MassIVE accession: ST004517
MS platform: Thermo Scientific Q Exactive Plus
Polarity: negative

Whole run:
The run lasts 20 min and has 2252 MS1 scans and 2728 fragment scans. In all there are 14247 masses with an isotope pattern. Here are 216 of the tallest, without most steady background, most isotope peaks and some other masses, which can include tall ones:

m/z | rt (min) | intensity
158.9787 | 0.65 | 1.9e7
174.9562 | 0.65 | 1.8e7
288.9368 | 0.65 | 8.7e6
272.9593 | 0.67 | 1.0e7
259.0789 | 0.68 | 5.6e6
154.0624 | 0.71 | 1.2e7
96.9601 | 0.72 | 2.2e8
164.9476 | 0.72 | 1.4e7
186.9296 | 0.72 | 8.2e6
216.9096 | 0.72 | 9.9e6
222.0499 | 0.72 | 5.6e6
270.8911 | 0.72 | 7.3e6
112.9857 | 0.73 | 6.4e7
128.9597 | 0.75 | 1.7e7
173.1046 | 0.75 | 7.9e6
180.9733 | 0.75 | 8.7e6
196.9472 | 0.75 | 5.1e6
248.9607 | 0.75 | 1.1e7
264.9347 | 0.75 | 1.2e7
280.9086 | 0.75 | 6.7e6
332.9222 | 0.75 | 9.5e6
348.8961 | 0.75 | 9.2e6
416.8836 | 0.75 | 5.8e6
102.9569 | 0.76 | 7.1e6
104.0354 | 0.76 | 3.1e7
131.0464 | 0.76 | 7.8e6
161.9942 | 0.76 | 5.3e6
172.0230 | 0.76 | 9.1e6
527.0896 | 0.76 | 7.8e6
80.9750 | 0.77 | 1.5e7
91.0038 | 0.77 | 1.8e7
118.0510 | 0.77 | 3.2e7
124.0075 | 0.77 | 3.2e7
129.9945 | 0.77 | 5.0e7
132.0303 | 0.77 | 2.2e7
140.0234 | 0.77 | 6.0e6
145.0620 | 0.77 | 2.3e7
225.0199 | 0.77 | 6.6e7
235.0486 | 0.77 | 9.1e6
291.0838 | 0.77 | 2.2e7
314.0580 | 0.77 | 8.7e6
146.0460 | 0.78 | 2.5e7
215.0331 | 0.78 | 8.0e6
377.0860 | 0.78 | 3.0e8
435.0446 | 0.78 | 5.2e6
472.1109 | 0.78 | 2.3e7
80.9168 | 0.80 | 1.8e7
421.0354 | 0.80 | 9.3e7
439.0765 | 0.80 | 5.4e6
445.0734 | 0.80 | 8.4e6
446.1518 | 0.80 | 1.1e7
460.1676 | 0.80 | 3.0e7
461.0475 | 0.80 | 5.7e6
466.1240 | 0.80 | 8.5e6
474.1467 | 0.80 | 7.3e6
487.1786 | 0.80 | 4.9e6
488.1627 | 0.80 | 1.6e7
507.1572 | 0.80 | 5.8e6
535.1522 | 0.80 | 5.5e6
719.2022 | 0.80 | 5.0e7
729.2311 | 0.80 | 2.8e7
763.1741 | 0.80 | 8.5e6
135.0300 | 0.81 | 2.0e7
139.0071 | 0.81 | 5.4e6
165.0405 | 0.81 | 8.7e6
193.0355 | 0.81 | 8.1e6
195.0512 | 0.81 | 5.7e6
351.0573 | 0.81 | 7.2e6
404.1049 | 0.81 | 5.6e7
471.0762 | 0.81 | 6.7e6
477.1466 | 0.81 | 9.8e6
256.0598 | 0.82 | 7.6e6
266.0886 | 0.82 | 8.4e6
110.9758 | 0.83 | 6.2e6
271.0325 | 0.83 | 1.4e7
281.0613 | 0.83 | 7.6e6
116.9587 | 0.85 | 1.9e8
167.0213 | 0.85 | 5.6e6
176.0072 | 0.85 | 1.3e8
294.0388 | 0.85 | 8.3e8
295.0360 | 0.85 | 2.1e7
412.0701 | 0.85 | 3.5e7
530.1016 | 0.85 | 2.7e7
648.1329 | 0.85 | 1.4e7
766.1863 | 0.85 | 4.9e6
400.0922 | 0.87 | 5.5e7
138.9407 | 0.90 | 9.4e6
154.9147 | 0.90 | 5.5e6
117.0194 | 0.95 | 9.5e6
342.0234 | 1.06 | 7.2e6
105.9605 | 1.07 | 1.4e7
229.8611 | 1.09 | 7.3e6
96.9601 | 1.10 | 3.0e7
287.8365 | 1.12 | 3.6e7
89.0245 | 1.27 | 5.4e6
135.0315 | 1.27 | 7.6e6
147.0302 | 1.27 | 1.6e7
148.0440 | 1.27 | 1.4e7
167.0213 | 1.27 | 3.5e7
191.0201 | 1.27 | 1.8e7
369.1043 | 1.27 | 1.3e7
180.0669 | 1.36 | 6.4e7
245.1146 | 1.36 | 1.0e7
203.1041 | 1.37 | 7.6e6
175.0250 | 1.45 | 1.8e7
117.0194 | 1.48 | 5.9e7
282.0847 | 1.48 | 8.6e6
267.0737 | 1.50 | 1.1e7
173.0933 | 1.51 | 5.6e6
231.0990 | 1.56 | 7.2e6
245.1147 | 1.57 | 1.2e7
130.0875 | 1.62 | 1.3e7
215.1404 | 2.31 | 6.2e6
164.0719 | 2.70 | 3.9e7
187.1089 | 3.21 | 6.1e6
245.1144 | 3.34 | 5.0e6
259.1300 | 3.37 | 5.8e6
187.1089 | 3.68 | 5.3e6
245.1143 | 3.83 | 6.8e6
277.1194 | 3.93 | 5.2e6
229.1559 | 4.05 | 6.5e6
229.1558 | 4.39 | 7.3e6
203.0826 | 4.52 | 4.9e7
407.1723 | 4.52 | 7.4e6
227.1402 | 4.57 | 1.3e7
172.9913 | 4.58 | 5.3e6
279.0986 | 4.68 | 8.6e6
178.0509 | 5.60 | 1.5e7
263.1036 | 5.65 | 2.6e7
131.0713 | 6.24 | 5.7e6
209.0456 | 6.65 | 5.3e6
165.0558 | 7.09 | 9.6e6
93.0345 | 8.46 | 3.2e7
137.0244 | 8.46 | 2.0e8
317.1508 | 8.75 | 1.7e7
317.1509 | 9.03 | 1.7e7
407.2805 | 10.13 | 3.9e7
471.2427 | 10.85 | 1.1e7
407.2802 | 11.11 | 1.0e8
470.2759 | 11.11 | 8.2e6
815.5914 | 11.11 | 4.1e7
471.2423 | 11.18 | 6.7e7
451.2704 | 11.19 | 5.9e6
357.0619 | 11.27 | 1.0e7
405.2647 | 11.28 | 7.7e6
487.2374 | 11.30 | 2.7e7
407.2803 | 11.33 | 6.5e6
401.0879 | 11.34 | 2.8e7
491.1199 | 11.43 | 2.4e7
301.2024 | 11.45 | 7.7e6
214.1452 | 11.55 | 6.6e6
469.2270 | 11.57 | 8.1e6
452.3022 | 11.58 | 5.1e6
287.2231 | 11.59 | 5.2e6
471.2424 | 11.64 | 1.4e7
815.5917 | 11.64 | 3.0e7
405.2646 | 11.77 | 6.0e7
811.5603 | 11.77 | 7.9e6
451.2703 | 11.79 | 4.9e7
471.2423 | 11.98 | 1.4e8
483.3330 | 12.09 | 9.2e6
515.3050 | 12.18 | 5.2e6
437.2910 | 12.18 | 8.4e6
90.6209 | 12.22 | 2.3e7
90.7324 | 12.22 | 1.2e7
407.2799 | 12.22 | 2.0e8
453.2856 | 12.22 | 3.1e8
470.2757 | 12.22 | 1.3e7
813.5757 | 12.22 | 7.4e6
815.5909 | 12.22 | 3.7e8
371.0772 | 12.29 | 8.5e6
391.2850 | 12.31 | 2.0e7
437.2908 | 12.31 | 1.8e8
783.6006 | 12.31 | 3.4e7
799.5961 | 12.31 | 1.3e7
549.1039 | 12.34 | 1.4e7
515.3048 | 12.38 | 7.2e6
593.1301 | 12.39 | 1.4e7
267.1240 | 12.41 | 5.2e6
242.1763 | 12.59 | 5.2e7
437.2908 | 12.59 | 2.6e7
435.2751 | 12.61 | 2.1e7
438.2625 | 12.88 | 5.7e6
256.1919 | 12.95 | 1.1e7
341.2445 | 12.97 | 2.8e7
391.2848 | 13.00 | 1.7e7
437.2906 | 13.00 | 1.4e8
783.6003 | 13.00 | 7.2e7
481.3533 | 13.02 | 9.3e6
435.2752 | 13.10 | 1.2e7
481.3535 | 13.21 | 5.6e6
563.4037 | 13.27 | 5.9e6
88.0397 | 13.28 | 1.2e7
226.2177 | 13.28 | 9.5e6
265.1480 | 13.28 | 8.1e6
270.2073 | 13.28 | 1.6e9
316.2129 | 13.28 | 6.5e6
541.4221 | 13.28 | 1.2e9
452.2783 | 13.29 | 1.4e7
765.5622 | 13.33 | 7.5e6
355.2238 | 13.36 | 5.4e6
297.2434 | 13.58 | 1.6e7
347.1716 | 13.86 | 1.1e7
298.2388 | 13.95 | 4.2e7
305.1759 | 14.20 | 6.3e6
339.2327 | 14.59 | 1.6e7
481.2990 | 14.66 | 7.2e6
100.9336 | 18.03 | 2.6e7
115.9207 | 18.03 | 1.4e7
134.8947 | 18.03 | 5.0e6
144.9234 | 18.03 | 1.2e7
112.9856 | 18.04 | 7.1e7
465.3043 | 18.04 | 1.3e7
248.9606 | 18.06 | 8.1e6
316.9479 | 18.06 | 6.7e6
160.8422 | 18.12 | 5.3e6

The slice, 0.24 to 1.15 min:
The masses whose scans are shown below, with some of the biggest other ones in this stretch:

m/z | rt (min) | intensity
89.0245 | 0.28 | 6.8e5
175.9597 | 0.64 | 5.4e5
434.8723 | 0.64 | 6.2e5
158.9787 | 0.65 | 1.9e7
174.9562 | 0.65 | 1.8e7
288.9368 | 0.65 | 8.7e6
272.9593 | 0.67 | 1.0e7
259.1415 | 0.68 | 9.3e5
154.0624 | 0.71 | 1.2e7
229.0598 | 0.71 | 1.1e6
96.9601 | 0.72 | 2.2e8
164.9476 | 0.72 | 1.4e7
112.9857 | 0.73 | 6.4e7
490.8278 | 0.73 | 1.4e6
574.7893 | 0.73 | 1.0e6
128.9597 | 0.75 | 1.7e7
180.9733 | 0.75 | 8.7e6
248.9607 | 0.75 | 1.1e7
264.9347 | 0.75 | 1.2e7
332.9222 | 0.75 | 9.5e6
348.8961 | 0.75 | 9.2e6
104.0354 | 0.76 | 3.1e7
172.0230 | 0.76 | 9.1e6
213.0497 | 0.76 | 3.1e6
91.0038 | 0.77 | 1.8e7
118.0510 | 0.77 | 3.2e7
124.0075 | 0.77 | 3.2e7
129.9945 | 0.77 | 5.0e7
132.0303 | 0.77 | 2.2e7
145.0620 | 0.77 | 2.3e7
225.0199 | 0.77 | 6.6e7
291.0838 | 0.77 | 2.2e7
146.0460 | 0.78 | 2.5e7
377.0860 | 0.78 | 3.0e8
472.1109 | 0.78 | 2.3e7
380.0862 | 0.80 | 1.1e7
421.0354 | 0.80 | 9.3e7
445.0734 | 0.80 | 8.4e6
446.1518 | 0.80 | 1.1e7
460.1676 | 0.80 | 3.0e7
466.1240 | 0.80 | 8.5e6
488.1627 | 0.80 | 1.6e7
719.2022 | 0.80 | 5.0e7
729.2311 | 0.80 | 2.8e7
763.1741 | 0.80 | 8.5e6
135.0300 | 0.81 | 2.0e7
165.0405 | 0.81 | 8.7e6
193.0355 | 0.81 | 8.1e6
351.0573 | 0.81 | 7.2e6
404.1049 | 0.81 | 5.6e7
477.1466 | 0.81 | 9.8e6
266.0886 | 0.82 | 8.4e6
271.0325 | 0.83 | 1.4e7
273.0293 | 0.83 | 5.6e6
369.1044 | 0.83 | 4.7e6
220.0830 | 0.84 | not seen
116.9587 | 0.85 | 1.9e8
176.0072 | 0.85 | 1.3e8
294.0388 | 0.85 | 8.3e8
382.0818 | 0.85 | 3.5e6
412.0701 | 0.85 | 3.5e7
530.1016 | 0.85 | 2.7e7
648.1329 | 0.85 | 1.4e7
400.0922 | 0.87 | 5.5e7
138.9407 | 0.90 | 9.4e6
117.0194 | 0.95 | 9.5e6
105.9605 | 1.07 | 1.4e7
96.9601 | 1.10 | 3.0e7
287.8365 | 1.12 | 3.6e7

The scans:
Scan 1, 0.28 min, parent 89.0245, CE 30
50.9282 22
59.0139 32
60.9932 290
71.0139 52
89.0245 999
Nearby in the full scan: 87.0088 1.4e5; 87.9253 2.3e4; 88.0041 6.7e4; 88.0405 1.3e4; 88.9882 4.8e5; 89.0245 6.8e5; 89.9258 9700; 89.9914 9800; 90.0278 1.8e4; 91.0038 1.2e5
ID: C3H5O3-; most likely C3H6O3 as [M-H]-. No structure assigned.
Chance of each structure for C3H6O3 [M-H]-: Lactic acid, CC(O)C(=O)O 18% | Dihydroxyacetone, O=C(CO)CO 14% | oxetane-2,2-diol, OC1(O)CCO1 9% | 3-hydroxypropionic acid, O=C(O)CCO 7% | prop-2-ene-1,1,1-triol, C=CC(O)(O)O 6% | none of these 46%

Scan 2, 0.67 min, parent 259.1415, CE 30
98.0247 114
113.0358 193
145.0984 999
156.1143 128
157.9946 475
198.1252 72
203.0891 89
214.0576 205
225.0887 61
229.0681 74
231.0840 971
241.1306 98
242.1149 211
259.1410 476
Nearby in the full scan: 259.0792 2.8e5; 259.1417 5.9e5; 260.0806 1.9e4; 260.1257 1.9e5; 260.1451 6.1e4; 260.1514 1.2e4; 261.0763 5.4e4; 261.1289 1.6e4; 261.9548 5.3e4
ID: Tentatively Asparaginyl-Lysine, NCCCCC(NC(=O)C(N)CC(N)=O)C(=O)O or a related isomer (C10H20N4O4, [M-H]-).

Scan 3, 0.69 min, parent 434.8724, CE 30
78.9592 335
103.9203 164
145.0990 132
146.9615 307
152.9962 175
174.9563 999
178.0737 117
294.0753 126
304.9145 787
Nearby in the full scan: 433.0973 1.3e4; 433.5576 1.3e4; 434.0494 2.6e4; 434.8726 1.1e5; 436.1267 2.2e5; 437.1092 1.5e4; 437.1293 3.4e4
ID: Likely inorganic or metal-containing ion.

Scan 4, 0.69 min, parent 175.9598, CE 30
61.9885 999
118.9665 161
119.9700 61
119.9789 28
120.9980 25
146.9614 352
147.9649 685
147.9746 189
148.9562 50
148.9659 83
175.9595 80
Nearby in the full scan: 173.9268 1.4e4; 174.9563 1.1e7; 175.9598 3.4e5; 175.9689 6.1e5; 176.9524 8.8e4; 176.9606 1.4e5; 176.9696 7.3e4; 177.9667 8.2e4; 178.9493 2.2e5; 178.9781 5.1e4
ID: Likely inorganic or metal-containing ion. The spectrum may be mixed.

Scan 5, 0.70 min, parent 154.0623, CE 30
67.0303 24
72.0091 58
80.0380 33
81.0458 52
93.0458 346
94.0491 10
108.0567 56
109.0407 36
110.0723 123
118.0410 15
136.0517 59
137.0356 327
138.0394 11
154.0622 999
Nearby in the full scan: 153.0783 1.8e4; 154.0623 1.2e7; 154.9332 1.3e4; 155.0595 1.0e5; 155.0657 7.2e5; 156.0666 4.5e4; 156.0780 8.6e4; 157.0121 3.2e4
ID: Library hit: histidine; C6H9N3O2; [M-H]-; NC(Cc1c[nH]cn1)C(=O)O. Class: Organic acids and derivatives / Carboxylic acids and derivatives.

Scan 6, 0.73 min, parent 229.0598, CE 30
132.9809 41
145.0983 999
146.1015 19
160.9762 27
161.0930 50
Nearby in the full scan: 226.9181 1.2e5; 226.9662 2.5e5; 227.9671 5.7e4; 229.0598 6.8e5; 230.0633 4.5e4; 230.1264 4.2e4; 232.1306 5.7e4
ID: No confident match or formula.

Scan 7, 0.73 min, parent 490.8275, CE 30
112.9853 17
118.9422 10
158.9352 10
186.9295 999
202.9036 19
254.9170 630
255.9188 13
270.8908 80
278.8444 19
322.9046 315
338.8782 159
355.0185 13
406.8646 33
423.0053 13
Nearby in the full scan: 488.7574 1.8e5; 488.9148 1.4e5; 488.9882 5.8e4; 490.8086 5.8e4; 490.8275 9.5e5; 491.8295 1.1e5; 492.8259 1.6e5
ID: Likely inorganic or metal-containing ion.

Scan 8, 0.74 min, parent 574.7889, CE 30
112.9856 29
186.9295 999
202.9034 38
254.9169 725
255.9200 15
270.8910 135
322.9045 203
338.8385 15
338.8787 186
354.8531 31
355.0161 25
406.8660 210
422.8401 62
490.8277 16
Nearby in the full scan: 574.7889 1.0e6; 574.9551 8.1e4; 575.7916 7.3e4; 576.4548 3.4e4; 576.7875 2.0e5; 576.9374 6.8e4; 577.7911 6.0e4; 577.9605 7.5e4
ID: Likely inorganic or metal-containing ion.

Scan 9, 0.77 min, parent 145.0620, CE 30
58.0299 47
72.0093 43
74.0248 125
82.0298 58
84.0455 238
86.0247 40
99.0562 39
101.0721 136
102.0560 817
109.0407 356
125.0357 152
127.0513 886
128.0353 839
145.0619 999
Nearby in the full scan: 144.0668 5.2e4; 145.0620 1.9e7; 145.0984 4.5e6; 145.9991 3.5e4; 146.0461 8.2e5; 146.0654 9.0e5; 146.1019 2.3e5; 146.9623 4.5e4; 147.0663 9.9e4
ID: [M-H]- of Glutamine (C5H10N2O3); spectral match. C(N)(CCC(N)=O)C(=O)O. Compound class: Organic acids and derivatives > Carboxylic acids and derivatives.

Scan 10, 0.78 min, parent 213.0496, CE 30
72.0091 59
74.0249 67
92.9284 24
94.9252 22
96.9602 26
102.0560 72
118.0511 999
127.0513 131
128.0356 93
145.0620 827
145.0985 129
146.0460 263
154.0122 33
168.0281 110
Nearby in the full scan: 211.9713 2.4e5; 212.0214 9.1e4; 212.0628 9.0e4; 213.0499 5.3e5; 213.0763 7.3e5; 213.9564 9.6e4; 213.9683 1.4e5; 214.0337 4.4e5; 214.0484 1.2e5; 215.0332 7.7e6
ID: Elutes with scan 9, and together they fit one molecule, C5H10N2O3, as [M-H]- there and [M-H+HCOONa]- here. [M-H+HCOONa]- of C5H10N2O3, probably Glutamine, NC(=O)CCC(N)C(=O)O. Class: Carboxylic acids and derivatives. This ion alone may not settle the call. The spectrum may be mixed.

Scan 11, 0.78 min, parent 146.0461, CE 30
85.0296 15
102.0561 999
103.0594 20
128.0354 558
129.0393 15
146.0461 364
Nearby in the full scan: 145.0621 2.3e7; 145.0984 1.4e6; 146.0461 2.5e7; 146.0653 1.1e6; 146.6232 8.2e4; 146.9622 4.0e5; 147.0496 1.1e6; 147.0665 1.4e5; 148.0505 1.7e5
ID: Ion formula C5H8NO4-; adduct and structure open. Class: Carboxylic acids and derivatives.

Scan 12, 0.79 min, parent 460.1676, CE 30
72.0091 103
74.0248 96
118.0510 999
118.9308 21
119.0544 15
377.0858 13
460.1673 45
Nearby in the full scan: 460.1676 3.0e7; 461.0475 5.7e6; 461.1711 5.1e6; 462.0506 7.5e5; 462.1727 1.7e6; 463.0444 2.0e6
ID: Formula candidates: C16H30NO14- 0.63; C29H22N3O3- 0.35.

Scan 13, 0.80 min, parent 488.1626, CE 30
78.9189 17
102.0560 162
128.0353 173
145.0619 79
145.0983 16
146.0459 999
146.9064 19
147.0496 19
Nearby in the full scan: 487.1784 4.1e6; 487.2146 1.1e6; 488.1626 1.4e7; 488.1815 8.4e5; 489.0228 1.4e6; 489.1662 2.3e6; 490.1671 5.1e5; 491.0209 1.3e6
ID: Ion formula probably C17H30NO15-. This ion alone may not settle the call.

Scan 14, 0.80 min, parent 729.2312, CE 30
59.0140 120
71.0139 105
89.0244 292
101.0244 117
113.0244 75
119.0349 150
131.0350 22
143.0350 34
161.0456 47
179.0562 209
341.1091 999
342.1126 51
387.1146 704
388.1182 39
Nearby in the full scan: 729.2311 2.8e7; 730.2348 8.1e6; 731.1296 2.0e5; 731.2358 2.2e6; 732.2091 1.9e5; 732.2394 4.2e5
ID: Formula candidates: C38H37N2O13- 0.10.

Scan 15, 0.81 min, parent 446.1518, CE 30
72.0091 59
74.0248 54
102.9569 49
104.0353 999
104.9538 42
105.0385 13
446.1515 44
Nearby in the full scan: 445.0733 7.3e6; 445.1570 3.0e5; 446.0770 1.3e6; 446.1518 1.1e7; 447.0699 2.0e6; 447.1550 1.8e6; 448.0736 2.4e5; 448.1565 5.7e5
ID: Ion formula probably C15H28NO14-.

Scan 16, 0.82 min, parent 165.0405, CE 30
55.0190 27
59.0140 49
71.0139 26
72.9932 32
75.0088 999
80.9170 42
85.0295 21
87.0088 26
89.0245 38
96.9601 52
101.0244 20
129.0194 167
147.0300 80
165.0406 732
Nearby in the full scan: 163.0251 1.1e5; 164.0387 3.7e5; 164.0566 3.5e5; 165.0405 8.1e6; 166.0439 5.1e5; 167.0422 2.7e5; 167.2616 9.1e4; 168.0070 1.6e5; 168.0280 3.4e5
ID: Ion formula C5H9O6-; adduct and structure open. Class: Organooxygen compounds.

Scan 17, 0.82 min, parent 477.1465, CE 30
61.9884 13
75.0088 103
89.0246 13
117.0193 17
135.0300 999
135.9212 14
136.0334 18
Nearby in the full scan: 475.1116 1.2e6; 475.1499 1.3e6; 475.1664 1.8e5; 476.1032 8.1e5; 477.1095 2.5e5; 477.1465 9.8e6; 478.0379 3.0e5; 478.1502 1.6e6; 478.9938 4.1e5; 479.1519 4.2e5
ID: Ion formula probably C16H29O16-.

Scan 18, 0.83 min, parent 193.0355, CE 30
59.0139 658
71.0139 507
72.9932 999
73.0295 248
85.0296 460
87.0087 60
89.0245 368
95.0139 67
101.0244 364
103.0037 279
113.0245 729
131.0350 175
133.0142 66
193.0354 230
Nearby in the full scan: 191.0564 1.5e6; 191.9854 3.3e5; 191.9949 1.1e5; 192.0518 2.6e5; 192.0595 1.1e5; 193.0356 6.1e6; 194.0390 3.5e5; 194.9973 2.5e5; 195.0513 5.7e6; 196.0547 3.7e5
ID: Ion formula C6H9O7-; adduct and structure open. Class: Organooxygen compounds.

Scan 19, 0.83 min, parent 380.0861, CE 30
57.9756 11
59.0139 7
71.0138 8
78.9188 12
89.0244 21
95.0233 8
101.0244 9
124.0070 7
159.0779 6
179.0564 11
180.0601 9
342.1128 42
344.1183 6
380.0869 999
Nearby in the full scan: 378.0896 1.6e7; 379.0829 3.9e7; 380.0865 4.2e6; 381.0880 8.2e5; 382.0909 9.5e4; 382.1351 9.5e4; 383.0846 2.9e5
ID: Not annotated.

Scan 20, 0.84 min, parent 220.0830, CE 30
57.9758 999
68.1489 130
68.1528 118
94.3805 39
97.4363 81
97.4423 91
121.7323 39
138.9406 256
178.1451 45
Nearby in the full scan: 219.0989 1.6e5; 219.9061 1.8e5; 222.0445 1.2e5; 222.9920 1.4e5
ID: Ion formula probably C8H14NO6-. Some main peaks are unassigned, so the spectrum may be mixed.

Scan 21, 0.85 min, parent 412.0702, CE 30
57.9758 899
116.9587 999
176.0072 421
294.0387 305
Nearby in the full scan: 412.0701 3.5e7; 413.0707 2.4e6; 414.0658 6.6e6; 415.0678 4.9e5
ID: Likely inorganic or metal-containing ion.

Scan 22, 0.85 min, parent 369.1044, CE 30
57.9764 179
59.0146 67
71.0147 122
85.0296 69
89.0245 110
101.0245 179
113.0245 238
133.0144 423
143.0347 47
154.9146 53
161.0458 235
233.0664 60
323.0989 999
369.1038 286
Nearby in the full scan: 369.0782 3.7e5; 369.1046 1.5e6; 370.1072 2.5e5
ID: Ion formula C13H21O12-; adduct and structure open.

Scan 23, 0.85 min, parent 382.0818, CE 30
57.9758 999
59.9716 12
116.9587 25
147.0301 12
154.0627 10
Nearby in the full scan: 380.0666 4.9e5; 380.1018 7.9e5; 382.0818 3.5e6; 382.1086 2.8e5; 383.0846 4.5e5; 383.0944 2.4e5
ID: Likely inorganic or metal-containing ion.

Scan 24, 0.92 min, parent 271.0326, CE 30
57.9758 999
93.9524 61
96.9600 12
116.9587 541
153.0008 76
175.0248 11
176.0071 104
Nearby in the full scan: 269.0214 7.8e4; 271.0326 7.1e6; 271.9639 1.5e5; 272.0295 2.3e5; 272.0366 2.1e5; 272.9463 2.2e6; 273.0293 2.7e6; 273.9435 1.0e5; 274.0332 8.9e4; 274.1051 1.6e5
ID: Likely inorganic or metal-containing ion.

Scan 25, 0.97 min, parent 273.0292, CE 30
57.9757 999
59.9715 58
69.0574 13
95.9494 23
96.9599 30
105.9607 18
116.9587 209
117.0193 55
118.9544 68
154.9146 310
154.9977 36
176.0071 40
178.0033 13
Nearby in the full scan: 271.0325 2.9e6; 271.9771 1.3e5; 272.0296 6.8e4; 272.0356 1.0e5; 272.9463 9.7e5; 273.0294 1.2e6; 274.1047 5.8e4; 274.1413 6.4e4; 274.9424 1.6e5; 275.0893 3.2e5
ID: Likely inorganic or metal-containing ion.

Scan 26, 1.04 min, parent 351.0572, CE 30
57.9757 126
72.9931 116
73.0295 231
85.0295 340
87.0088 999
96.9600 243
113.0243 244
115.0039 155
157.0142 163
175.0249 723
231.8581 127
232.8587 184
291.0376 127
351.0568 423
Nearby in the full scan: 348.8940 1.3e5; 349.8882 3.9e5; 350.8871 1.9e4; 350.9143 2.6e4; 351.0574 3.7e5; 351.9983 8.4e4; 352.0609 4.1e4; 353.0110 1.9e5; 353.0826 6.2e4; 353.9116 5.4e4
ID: Ion formula C12H15O12-; adduct and structure open.

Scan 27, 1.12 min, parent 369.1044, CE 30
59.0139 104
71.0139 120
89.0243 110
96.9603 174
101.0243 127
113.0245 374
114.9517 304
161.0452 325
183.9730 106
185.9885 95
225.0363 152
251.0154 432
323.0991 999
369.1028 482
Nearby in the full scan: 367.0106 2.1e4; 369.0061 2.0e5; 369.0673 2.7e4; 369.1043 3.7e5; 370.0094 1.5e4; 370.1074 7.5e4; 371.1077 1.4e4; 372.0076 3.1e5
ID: Ion formula C13H21O12-; adduct and structure open.

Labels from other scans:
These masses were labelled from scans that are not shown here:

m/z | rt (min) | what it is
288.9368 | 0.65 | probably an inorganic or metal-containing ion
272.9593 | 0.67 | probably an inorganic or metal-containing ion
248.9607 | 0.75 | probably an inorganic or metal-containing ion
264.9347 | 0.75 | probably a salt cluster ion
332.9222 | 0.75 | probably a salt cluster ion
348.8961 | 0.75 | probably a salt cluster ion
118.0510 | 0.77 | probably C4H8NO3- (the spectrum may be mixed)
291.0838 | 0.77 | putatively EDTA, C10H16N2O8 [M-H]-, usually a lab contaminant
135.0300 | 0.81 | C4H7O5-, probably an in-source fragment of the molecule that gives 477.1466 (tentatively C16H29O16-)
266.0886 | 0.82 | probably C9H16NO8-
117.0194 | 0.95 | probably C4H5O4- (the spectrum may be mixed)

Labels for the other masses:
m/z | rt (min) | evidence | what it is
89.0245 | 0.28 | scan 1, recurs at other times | probably C3H6O3 [M-H]- (perhaps background, or a peak's tail)
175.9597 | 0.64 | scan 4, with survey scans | probably an isotope peak of 174.9562
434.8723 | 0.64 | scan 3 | probably an inorganic or metal-containing ion
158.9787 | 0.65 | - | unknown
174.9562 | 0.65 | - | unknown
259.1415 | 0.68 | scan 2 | tentatively Asparaginyl-Lysine or an isomer, C10H20N4O4 [M-H]-
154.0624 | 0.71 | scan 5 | putatively histidine, C6H9N3O2 [M-H]-
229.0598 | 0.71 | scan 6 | unknown
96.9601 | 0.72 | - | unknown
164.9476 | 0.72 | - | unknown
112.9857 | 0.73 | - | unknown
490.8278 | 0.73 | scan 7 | probably an inorganic or metal-containing ion
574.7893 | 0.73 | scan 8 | probably an inorganic or metal-containing ion
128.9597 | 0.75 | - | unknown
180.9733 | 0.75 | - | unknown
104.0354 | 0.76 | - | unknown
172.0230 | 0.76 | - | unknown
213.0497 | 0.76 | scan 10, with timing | probably [M-H+HCOONa]- of the molecule that gives 145.0620 (putatively Glutamine)
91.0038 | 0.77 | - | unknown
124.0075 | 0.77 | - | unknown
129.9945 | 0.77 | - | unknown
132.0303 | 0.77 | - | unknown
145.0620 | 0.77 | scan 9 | putatively Glutamine, C5H10N2O3 [M-H]-
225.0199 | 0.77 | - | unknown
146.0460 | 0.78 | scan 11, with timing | C5H8NO4-, probably an in-source fragment of the molecule that gives 488.1627 (tentatively C17H30NO15-)
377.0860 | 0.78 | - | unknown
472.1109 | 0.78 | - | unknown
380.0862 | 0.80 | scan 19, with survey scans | probably an isotope peak of 377.0860
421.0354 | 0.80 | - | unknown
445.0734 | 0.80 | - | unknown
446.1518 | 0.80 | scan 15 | tentatively C15H28NO14-
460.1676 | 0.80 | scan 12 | unknown
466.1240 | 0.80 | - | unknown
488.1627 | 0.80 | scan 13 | tentatively C17H30NO15-
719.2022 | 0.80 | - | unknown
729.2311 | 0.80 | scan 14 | unknown
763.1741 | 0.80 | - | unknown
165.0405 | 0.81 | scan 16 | C5H9O6-
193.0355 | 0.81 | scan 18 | C6H9O7-
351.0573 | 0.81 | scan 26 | C12H15O12-
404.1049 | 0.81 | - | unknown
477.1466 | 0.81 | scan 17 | tentatively C16H29O16-
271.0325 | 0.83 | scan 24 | probably an inorganic or metal-containing ion
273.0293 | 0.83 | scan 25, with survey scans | probably an isotope peak of 271.0325
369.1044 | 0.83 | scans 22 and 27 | C13H21O12-
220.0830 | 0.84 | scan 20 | tentatively C8H14NO6- (the spectrum may be mixed) (not in the survey scan, so doubtful)
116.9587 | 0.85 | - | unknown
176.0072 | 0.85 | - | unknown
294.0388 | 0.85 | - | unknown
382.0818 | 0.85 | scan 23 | probably an inorganic or metal-containing ion
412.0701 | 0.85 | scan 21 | probably an inorganic or metal-containing ion
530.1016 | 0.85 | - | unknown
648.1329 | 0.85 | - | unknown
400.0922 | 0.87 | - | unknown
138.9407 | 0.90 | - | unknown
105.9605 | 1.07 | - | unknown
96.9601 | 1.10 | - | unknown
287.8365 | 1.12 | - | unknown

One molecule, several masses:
- At 0.77 min, 2 masses probably come from one molecule, putatively Glutamine (C5H10N2O3): 145.0620 [M-H]- and 213.0497 [M-H+HCOONa]-.